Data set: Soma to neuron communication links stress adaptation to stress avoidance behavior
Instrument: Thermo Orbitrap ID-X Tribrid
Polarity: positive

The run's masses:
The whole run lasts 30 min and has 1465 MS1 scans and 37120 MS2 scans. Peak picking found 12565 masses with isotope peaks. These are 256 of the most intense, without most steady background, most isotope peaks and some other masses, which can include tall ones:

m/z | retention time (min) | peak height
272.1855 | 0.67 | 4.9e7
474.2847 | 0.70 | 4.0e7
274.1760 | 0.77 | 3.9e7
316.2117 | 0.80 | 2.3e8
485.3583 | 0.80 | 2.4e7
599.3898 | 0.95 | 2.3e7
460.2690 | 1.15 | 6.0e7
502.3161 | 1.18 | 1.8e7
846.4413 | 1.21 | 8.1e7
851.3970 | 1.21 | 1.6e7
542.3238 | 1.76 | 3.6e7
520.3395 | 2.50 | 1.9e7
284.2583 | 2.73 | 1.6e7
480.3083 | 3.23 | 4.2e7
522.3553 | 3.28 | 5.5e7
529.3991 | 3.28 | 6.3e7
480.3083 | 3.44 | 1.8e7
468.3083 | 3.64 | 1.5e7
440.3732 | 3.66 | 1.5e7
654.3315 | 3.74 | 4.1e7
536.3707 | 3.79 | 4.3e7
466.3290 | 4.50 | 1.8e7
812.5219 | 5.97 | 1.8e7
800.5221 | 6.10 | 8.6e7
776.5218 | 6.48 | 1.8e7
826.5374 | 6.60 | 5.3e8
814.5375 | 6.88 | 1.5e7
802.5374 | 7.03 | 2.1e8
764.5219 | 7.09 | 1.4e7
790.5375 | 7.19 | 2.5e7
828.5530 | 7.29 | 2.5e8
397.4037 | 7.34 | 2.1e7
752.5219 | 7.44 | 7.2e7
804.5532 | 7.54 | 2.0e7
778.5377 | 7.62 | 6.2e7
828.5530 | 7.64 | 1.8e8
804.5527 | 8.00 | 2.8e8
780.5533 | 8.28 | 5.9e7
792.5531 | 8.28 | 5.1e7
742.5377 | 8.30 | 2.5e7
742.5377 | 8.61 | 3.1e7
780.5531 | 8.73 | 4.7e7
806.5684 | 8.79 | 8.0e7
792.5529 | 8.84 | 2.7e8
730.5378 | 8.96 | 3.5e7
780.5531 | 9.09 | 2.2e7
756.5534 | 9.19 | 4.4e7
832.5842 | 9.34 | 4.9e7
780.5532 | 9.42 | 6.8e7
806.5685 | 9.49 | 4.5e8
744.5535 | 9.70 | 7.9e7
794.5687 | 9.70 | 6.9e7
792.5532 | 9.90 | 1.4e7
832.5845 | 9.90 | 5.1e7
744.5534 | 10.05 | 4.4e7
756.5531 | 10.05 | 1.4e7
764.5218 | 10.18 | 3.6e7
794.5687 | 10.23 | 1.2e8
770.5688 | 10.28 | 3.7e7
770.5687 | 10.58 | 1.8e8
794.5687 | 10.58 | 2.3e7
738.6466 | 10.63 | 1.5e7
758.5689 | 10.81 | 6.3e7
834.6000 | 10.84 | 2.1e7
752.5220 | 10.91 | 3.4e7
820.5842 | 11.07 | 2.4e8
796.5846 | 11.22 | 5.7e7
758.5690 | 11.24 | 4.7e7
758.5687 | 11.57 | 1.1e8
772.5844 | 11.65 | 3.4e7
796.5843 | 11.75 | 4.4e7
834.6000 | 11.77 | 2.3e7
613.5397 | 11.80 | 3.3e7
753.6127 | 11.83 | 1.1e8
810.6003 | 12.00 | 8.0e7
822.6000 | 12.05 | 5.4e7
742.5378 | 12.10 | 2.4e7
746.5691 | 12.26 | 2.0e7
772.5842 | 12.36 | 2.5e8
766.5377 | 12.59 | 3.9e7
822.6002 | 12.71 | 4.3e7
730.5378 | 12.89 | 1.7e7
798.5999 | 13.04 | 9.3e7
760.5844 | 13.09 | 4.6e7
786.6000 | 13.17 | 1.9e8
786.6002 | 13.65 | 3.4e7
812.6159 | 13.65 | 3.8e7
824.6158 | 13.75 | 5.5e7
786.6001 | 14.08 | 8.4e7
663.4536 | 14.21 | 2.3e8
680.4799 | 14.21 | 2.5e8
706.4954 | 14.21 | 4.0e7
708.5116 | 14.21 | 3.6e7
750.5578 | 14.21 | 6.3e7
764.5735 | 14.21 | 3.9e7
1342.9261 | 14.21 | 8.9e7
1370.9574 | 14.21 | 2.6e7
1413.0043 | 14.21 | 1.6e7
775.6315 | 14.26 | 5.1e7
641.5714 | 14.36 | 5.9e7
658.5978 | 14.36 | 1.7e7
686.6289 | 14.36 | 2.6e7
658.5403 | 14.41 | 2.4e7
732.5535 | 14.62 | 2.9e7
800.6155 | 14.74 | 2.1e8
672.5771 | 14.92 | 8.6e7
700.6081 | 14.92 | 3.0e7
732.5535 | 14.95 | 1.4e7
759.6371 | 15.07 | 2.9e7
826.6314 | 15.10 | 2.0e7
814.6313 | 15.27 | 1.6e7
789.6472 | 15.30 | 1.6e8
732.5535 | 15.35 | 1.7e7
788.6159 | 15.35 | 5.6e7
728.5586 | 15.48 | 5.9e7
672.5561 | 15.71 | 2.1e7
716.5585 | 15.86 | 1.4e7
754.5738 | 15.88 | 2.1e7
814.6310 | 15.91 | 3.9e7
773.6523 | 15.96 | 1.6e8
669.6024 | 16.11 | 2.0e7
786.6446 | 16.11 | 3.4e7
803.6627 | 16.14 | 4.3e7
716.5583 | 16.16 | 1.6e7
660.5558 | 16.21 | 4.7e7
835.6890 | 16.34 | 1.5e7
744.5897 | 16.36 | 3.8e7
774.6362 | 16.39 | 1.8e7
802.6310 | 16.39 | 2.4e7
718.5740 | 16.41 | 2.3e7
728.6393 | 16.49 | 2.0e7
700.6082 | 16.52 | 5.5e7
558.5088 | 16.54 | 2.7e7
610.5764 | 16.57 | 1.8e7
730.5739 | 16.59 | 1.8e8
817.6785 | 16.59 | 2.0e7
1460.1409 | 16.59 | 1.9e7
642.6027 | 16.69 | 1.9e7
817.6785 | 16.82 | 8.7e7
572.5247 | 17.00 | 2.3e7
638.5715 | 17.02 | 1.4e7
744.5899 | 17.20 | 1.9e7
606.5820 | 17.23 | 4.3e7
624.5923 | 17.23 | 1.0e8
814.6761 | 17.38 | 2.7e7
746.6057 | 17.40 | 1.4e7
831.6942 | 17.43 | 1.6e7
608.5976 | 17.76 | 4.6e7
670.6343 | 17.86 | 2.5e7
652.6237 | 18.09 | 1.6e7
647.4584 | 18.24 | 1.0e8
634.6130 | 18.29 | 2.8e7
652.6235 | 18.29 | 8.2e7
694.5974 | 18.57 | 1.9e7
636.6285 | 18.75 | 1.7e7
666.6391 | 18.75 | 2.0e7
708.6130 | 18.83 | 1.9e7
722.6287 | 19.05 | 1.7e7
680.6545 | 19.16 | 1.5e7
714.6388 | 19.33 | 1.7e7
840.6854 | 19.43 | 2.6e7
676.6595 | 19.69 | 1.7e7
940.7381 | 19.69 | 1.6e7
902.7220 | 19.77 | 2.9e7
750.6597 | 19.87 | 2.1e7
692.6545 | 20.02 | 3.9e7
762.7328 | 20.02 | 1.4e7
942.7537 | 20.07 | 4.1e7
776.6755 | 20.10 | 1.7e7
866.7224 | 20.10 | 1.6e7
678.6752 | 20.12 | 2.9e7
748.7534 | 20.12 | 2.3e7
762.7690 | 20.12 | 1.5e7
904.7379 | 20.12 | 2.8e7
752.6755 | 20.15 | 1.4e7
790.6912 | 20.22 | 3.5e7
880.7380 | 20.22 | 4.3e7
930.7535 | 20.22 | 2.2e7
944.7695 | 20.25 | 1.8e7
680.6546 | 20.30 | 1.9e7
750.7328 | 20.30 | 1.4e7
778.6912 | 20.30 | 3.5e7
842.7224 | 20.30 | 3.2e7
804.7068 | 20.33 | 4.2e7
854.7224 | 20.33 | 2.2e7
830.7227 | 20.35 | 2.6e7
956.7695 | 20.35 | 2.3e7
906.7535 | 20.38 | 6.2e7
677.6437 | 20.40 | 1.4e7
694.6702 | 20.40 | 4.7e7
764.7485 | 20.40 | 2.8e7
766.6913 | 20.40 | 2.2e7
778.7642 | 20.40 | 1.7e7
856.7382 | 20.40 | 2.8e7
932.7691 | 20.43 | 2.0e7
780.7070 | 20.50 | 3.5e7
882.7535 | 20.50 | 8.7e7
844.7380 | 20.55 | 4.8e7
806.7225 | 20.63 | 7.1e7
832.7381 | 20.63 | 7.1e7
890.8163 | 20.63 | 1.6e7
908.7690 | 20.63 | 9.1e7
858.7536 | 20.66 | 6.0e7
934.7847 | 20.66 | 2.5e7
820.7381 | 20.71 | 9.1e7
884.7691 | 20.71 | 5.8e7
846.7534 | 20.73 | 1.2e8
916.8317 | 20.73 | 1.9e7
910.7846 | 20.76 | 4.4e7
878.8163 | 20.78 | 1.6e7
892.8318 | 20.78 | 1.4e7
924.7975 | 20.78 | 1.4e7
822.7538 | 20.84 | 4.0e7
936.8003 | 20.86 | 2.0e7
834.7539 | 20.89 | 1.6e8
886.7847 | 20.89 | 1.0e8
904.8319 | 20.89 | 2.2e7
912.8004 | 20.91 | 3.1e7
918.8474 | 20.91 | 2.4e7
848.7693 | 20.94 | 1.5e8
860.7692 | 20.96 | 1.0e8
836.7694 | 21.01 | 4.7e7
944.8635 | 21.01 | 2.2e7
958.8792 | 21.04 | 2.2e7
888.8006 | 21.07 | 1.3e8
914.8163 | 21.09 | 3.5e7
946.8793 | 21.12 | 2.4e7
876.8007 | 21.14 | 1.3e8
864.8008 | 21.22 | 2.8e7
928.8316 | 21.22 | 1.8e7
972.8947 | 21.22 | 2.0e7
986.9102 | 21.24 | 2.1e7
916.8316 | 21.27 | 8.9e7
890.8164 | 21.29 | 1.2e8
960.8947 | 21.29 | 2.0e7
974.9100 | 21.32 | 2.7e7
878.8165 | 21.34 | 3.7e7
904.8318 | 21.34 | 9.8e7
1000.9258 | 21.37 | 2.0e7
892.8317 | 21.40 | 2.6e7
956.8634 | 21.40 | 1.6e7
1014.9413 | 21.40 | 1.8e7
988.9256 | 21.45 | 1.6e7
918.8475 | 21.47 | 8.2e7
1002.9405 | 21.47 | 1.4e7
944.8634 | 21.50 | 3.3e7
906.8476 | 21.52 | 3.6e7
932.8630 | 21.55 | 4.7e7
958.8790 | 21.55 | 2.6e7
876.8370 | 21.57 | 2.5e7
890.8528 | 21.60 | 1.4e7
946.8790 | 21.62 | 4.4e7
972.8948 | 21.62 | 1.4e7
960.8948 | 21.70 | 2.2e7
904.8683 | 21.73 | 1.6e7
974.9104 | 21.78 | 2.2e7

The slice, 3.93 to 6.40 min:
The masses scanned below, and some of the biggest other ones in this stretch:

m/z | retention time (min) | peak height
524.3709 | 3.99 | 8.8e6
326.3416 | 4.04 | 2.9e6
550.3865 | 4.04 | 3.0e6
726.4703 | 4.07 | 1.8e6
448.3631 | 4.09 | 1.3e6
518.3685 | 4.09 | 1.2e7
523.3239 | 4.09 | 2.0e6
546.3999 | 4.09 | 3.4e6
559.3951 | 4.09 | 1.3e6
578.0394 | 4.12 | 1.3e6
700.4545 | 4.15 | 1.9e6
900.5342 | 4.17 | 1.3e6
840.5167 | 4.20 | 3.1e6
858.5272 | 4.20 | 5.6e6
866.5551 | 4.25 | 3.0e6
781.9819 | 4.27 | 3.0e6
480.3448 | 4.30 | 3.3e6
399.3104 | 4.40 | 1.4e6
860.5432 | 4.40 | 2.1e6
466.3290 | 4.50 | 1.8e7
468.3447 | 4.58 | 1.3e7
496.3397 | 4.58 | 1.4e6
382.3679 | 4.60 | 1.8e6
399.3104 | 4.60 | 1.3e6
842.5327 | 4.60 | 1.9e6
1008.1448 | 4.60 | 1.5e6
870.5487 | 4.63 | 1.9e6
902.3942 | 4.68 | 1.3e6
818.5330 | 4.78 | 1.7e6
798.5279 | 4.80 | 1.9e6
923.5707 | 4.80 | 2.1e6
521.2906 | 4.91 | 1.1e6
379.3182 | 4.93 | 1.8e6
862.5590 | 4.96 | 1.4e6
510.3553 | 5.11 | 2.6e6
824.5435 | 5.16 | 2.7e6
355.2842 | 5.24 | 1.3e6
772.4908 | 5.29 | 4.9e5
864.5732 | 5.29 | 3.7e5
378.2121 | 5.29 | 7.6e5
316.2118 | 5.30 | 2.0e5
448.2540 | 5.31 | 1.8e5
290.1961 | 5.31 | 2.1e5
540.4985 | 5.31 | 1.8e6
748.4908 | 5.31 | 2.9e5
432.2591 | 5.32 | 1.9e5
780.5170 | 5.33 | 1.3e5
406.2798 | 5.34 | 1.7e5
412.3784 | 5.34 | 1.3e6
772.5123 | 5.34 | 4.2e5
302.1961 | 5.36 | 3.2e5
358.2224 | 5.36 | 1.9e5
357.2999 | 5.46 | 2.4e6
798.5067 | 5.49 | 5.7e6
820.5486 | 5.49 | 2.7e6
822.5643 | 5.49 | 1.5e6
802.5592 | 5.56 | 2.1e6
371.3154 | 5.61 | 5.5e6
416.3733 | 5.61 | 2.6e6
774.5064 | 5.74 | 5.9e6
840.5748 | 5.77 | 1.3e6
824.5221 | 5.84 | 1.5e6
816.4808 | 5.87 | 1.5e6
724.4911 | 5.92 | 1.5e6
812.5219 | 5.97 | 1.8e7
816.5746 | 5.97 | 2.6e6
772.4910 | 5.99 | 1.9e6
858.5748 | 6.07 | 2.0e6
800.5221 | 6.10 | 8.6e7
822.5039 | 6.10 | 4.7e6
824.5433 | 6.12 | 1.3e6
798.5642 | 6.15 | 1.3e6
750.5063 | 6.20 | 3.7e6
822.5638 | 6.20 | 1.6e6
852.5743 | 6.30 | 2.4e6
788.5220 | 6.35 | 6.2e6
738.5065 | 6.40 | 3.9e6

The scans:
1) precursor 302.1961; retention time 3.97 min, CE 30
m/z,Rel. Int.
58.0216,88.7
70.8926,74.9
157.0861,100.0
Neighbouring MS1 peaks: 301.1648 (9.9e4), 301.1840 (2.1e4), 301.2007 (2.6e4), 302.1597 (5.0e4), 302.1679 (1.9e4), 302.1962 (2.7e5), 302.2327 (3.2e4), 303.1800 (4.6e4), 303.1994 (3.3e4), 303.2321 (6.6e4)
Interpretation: Best ion formula, uncertain: C15H28NO5+.

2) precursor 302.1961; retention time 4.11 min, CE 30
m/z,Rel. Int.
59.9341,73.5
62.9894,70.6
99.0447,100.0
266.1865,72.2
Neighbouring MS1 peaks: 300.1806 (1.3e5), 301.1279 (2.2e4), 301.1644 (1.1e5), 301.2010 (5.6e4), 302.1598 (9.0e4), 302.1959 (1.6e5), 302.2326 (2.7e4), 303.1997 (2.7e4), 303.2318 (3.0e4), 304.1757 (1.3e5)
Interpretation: Best ion formula, uncertain: C15H28NO5+. A better scan would help confirm this. Some main peaks are unassigned, so the spectrum may be mixed.

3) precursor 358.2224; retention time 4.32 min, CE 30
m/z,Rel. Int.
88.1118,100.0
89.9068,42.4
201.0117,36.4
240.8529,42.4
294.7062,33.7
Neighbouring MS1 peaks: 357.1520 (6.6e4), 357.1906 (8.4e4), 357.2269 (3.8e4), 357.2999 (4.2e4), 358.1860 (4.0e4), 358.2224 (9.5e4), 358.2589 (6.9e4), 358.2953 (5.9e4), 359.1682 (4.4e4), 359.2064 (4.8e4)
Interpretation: Best ion formula, uncertain: C18H32NO6+. This ion alone may not settle the call. The spectrum may be mixed.

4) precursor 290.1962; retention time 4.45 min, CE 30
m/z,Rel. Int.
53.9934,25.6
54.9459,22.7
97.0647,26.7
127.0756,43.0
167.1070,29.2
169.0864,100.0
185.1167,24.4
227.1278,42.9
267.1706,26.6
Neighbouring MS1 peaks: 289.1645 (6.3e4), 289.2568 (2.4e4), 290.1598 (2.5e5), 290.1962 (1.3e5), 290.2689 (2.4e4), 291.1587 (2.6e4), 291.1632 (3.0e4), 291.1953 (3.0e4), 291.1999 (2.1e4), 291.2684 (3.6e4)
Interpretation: Fragment formulas: 227.1278 C12H19O4+, 127.0756 C7H11O2+. Likely formula C14H24O5 ([M+NH4]+, ion C14H28NO5+). Some main peaks are unassigned, so the spectrum may be mixed. The spectrum may be mixed.

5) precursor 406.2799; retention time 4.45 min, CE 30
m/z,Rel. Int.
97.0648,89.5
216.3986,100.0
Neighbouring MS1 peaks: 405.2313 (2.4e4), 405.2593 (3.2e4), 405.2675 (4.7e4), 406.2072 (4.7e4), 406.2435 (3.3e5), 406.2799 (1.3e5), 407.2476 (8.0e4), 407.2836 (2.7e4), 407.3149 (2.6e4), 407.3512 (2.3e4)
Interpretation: Best ion formula, uncertain: C20H40NO7+. A better scan would help confirm this. Some main peaks are unassigned, so the spectrum may be mixed. The spectrum may be mixed.

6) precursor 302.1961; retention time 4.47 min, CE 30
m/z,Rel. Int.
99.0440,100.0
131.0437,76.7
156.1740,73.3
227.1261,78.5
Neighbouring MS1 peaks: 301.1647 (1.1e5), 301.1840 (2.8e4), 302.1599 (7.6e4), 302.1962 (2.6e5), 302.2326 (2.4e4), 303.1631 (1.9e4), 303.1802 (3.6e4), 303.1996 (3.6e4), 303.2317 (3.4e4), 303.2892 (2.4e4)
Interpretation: The ion is C15H28NO5+.

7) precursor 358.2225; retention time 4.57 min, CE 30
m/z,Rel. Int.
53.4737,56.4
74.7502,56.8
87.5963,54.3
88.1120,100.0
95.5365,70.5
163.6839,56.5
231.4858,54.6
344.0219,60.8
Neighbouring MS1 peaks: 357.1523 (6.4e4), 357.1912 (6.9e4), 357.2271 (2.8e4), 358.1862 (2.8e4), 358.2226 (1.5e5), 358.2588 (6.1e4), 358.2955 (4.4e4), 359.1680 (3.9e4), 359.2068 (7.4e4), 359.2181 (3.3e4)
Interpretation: Best ion formula, uncertain: C18H32NO6+. A better scan would help confirm this. Some main peaks are unassigned, so the spectrum may be mixed.

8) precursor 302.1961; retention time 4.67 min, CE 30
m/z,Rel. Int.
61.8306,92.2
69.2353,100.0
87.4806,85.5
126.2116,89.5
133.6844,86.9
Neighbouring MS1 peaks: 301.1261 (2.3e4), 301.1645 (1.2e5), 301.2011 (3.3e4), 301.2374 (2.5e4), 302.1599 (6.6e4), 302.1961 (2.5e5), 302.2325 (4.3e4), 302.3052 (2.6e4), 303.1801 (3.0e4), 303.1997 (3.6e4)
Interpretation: Best ion formula, uncertain: C15H28NO5+. A better scan would help confirm this. Some main peaks are unassigned, so the spectrum may be mixed.

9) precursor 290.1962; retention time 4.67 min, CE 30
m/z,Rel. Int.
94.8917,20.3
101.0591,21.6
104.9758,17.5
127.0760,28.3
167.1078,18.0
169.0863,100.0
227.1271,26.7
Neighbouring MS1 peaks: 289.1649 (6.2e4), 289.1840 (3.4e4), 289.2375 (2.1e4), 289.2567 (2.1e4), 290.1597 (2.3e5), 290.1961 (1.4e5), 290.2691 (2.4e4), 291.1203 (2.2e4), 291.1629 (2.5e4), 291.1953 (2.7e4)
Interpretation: Best ion formula, uncertain: C14H28NO5+. A better scan would help confirm this. Some main peaks are unassigned, so the spectrum may be mixed. The spectrum may be mixed.

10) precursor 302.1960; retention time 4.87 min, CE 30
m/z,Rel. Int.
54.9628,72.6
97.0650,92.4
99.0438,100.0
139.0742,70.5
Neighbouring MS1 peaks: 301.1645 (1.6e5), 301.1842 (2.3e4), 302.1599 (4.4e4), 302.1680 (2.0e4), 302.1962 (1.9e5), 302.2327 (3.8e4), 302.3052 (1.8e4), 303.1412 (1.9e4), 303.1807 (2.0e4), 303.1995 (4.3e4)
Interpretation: Peaks explained: 99.0438 C5H7O2+, 97.0650 C6H9O+. The ion is C15H28NO5+.

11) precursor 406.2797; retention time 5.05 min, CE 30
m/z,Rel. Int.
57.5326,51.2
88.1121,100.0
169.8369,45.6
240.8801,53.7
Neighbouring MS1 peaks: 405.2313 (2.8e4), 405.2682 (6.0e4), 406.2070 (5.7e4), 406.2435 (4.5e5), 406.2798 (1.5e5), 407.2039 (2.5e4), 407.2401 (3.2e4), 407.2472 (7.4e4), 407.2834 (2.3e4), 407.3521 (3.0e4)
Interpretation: Best ion formula, uncertain: C20H40NO7+. A better scan would help confirm this. Some main peaks are unassigned, so the spectrum may be mixed. The spectrum may be mixed.

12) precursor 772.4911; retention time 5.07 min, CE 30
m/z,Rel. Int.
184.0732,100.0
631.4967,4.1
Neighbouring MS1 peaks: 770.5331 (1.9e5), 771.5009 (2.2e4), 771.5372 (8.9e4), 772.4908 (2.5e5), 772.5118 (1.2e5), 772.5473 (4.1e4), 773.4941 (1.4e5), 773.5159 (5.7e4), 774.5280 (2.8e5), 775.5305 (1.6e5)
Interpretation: Fragments are those of a phosphatidylcholine. Mass fits PC 36:9, C44H70NO8P, as [M+H]+. Only the total of carbons and double bonds is known.

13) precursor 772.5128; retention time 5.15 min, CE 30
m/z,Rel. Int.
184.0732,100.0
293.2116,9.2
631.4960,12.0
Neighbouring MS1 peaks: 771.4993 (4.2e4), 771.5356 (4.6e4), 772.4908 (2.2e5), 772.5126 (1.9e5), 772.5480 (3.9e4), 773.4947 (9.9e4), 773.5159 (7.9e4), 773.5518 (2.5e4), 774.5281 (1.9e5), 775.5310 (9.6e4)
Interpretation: The ion is C41H75NO10P+. Likely class: Glycerophospholipids.

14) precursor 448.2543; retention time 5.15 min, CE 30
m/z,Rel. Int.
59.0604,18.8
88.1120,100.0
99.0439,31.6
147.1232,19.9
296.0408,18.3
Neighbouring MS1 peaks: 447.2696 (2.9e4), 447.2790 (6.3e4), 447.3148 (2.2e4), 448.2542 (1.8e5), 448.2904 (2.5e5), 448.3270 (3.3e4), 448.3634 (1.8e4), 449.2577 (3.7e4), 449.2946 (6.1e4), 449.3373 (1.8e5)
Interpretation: Small ions: 147.1232 C5H15N4O+, 99.0439 C5H7O2+, 88.1120 C5H14N+, 59.0604 C2H7N2+. No confident formula. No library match. The spectrum may be mixed.

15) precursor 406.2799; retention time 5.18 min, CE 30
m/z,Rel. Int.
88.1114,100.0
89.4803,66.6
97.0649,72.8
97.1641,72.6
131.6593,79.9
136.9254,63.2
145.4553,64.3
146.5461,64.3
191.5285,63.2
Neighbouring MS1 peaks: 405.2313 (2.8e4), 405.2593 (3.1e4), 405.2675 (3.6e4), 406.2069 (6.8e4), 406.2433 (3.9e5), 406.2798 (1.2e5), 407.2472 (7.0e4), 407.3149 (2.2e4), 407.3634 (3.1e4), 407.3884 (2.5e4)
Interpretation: Best ion formula, uncertain: C20H40NO7+. A better scan would help confirm this. Some main peaks are unassigned, so the spectrum may be mixed. The spectrum may be mixed.

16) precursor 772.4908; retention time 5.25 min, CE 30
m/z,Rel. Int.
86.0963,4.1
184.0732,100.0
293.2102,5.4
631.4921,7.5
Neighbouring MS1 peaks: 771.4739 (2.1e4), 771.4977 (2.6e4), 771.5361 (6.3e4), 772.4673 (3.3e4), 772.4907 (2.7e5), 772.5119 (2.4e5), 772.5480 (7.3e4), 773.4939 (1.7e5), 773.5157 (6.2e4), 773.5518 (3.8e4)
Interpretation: A weak lead: PC 36:9, C44H70NO8P, [M+H]+. The spectrum may be mixed.

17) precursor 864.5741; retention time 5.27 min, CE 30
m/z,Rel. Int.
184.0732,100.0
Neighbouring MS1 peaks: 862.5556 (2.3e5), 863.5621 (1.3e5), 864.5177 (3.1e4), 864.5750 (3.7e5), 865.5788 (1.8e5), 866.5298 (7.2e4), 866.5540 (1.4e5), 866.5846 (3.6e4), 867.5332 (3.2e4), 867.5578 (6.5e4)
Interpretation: [M+H]+ of C48H82NO10P; a weak lead is CCCCCC=CCC(O)C=CC=CCC=CCCCC(=O)OC(COC(=O)CCCCCCCCCCc1oc(CCC)c(C)c1C)COP(=O)([O-])OCC[N+](C)(C)C or something close to it. Likely class: Glycerophospholipids.

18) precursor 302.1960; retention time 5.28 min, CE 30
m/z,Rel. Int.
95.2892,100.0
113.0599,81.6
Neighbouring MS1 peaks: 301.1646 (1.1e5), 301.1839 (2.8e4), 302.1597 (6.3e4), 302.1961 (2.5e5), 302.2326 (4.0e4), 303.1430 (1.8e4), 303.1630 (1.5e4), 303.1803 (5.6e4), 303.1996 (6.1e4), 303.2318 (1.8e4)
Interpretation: Best ion formula, uncertain: C15H28NO5+. A better scan would help confirm this. Some main peaks are unassigned, so the spectrum may be mixed.

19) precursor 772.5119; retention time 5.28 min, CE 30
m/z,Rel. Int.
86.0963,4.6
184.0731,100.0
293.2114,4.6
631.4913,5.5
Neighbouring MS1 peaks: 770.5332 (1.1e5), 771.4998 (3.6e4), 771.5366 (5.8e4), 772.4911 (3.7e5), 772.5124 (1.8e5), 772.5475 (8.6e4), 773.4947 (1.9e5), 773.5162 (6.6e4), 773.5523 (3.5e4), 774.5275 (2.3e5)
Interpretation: Fragment formulas: 631.4913 C39H67O6+, 293.2114 C18H29O3+, 184.0731 C5H15NO4P+. The ion is C41H75NO10P+. Likely class: Glycerophospholipids.

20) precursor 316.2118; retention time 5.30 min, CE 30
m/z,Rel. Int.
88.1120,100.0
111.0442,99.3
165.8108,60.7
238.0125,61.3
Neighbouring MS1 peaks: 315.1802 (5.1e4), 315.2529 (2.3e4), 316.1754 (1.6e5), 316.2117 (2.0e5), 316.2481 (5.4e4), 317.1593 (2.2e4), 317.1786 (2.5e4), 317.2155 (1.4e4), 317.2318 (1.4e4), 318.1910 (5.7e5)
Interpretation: Fragment formulas: 111.0442 C6H7O2+, 88.1120 C5H14N+. Best ion formula, uncertain: C16H30NO5+. The spectrum may be mixed.

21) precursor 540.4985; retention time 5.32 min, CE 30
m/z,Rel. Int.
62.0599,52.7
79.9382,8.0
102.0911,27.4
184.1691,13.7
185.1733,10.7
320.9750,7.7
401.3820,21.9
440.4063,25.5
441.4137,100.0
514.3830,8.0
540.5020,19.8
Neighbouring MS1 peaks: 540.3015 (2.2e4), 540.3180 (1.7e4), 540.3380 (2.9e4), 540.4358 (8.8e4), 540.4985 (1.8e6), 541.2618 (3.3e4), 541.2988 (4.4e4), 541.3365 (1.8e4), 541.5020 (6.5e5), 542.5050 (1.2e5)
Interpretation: Best ion formula, uncertain: C33H66NO4+. A better scan would help confirm this.

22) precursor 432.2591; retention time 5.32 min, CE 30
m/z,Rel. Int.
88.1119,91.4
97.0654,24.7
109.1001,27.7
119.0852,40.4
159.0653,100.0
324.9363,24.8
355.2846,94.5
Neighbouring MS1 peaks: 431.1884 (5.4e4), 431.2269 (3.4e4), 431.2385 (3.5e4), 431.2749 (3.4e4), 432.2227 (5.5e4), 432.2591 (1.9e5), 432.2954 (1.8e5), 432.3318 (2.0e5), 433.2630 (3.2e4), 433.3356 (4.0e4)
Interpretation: Small ions: 159.0653 C7H11O4+, 119.0852 C9H11+, 88.1119 C5H14N+. No confident formula. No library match. The spectrum may be mixed.

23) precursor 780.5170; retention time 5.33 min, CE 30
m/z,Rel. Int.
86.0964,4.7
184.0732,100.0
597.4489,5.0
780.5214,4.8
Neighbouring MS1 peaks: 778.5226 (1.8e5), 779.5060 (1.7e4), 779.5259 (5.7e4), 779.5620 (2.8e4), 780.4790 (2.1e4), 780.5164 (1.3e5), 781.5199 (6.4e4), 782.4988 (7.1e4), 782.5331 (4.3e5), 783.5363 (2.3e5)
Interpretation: Best ion formula, uncertain: C43H75NO9P+.

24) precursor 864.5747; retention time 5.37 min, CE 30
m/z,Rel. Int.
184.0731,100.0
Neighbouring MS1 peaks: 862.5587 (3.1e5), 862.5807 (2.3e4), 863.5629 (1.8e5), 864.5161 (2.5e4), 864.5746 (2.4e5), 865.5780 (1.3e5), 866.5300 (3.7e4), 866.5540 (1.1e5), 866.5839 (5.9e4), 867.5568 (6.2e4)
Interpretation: [M+H]+ of C48H82NO10P; a weak lead is CCCCCC=CCC(O)C=CC=CCC=CCCCC(=O)OC(COC(=O)CCCCCCCCCCc1oc(CCC)c(C)c1C)COP(=O)([O-])OCC[N+](C)(C)C or something close to it. Likely class: Glycerophospholipids.

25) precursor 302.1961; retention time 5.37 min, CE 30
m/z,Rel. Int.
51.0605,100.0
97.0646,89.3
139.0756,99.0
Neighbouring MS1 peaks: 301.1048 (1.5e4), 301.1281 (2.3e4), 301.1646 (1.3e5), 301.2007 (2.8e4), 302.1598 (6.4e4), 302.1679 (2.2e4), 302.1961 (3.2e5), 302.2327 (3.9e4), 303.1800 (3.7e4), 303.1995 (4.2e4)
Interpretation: Best ion formula, uncertain: C15H28NO5+.

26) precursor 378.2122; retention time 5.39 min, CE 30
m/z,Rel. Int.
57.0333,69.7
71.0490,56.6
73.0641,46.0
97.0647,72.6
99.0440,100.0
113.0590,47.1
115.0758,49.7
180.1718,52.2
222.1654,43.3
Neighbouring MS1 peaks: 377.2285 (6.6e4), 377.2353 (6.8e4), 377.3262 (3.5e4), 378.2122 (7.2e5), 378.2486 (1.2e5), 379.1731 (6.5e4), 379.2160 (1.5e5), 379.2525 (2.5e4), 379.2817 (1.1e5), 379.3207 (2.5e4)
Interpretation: Likely formula C17H28O8 ([M+NH4]+, ion C17H32NO8+). A better scan would help confirm this.
Candidates for C17H28O8 [M+NH4]+, with the chance of each:
  C(OCC(COCC1CO1)(COCC1CO1)COCC1CO1)C1CO1 0.34
  CCC(=O)OCC(COC(=O)CC)(COC(=O)CC)COC(=O)CC 0.05
  something else 0.61

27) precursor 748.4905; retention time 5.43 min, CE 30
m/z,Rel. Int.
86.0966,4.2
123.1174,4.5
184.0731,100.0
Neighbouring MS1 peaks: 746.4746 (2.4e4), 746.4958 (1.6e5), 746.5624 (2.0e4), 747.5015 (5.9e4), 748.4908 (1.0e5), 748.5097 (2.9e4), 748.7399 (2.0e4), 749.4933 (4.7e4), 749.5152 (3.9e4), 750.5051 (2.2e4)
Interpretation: Peaks explained: 184.0731 C5H15NO4P+, 123.1174 C9H15+, 86.0966 C5H12N+. Lipid: PC 34:7 (C42H70NO8P, [M+H]+). Only the total of carbons and double bonds is known.

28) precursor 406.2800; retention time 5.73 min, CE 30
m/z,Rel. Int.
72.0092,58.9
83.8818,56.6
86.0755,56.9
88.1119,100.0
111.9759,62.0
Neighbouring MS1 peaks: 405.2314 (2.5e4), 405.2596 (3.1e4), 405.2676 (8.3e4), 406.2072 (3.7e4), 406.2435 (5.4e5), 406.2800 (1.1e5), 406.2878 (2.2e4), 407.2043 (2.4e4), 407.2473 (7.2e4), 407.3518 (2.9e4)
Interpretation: Best ion formula, uncertain: C20H40NO7+. A better scan would help confirm this. Some main peaks are unassigned, so the spectrum may be mixed. The spectrum may be mixed.

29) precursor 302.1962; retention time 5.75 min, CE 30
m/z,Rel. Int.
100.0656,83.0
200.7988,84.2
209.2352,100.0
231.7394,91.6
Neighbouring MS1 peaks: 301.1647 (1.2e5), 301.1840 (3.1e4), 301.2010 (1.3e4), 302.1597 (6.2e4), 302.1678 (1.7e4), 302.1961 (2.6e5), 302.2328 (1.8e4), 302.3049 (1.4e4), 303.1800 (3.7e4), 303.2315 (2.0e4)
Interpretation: Best ion formula, uncertain: C15H28NO5+. A better scan would help confirm this. Some main peaks are unassigned, so the spectrum may be mixed.

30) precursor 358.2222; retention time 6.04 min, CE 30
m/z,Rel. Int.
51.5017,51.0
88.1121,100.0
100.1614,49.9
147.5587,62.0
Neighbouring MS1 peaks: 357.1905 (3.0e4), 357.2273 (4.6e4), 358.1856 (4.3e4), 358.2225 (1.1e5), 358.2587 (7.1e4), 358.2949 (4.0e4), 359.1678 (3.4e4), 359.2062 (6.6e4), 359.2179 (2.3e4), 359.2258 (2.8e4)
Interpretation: Best ion formula, uncertain: C18H32NO6+. This ion alone may not settle the call. Some main peaks are unassigned, so the spectrum may be mixed. The spectrum may be mixed.

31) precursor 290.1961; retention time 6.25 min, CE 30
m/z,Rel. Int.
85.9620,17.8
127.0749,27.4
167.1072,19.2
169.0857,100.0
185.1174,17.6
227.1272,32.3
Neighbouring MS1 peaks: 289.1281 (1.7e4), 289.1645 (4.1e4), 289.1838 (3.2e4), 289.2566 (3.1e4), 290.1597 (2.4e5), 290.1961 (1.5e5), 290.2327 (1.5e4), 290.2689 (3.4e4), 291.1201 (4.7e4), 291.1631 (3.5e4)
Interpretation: Likely formula C14H24O5 ([M+NH4]+, ion C14H28NO5+). Some main peaks are unassigned, so the spectrum may be mixed. The spectrum may be mixed.

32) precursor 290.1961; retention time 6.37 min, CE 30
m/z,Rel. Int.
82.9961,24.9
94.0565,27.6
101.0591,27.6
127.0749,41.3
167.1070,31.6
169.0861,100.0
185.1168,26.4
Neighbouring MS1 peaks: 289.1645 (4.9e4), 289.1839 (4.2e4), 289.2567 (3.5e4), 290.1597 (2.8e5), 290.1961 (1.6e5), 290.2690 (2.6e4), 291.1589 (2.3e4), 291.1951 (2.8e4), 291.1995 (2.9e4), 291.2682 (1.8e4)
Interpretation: Likely formula C14H24O5 ([M+NH4]+, ion C14H28NO5+). Some main peaks are unassigned, so the spectrum may be mixed. The spectrum may be mixed.

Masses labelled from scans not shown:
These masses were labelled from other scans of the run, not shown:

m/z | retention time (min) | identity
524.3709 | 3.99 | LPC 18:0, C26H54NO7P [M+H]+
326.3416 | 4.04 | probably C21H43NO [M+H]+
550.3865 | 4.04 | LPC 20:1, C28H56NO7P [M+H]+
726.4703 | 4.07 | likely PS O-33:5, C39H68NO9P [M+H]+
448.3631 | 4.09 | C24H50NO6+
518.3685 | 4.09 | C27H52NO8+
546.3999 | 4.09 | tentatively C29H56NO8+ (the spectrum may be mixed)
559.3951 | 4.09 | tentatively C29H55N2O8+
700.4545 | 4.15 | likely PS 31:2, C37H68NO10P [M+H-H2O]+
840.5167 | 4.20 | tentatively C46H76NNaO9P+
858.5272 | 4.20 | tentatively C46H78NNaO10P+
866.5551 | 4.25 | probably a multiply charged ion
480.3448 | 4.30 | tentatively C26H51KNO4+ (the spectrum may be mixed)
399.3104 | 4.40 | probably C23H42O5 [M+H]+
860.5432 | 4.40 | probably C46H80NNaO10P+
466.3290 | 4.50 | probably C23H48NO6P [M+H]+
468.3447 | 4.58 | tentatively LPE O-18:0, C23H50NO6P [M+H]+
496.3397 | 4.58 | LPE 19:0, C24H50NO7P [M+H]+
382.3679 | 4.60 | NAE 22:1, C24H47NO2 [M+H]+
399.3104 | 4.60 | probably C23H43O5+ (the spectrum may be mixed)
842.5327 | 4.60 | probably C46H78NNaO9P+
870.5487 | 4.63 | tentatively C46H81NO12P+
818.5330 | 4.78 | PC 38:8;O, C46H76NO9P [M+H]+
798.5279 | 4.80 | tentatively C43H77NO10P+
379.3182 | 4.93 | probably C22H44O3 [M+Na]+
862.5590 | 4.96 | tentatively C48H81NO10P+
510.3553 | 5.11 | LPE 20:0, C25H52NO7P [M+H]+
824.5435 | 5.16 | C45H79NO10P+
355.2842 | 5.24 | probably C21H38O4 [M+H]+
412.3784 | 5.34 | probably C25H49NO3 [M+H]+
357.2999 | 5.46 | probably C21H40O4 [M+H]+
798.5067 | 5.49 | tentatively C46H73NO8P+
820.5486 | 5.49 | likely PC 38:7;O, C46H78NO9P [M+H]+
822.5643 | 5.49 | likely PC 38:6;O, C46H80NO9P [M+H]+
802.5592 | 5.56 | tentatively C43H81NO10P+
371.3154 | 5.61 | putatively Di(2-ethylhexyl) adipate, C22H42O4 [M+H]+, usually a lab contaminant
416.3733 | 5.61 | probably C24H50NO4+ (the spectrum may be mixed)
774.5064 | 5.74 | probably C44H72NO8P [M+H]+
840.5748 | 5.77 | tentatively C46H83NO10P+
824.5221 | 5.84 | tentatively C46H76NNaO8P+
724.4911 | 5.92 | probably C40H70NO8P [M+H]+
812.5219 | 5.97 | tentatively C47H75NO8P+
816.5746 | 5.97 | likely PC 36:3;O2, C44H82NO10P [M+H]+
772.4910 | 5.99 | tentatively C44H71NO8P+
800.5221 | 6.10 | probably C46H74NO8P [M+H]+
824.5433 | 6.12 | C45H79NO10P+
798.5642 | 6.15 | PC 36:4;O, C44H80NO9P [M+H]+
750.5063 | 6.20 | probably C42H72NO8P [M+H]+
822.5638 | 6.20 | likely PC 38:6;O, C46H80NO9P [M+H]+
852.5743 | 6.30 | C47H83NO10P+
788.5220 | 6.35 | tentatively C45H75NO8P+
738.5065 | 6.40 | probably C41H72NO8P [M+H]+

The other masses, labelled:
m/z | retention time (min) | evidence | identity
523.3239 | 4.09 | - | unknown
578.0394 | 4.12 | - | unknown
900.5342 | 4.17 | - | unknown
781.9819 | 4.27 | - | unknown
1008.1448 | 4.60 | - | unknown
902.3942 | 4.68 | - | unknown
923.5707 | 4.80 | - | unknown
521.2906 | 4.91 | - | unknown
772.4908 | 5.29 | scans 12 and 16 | PC 36:9, C44H70NO8P [M+H]+
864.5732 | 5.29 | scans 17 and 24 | tentatively CCCCCC=CCC(O)C=CC=CCC=CCCCC(=O)OC(COC(=O)CCCCCCCCCCc1oc(CCC)c(C)c1C)COP(=O)([O-])OCC[N+](C)(C)C or an isomer, C48H82NO10P [M+H]+
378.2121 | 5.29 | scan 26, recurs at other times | probably C17H28O8 [M+NH4]+ (perhaps background, or a peak's tail)
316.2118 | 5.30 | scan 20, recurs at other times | tentatively C16H30NO5+ (the spectrum may be mixed) (perhaps background, or a peak's tail)
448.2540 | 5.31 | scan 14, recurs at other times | unknown (perhaps background, or a peak's tail)
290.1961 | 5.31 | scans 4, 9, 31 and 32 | probably C14H24O5 [M+NH4]+ (the spectrum may be mixed)
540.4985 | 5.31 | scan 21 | tentatively C33H66NO4+
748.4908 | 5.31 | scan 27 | PC 34:7, C42H70NO8P [M+H]+
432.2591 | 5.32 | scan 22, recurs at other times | unknown (perhaps background, or a peak's tail)
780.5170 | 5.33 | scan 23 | tentatively C43H75NO9P+
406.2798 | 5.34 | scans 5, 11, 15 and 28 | tentatively C20H40NO7+ (the spectrum may be mixed)
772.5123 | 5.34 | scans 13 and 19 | C41H75NO10P+
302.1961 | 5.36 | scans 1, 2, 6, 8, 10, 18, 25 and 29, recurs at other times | tentatively C15H28NO5+ (perhaps background, or a peak's tail)
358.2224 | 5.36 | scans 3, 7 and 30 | tentatively C18H32NO6+ (the spectrum may be mixed)
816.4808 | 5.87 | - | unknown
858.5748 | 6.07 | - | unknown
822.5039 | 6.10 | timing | probably [M+Na]+ of the molecule that gives 800.5221 (C46H74NO8P)

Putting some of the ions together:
- At 6.10 min, 2 masses probably come from one molecule, C46H74NO8P: 800.5221 [M+H]+ and 822.5039 [M+Na]+.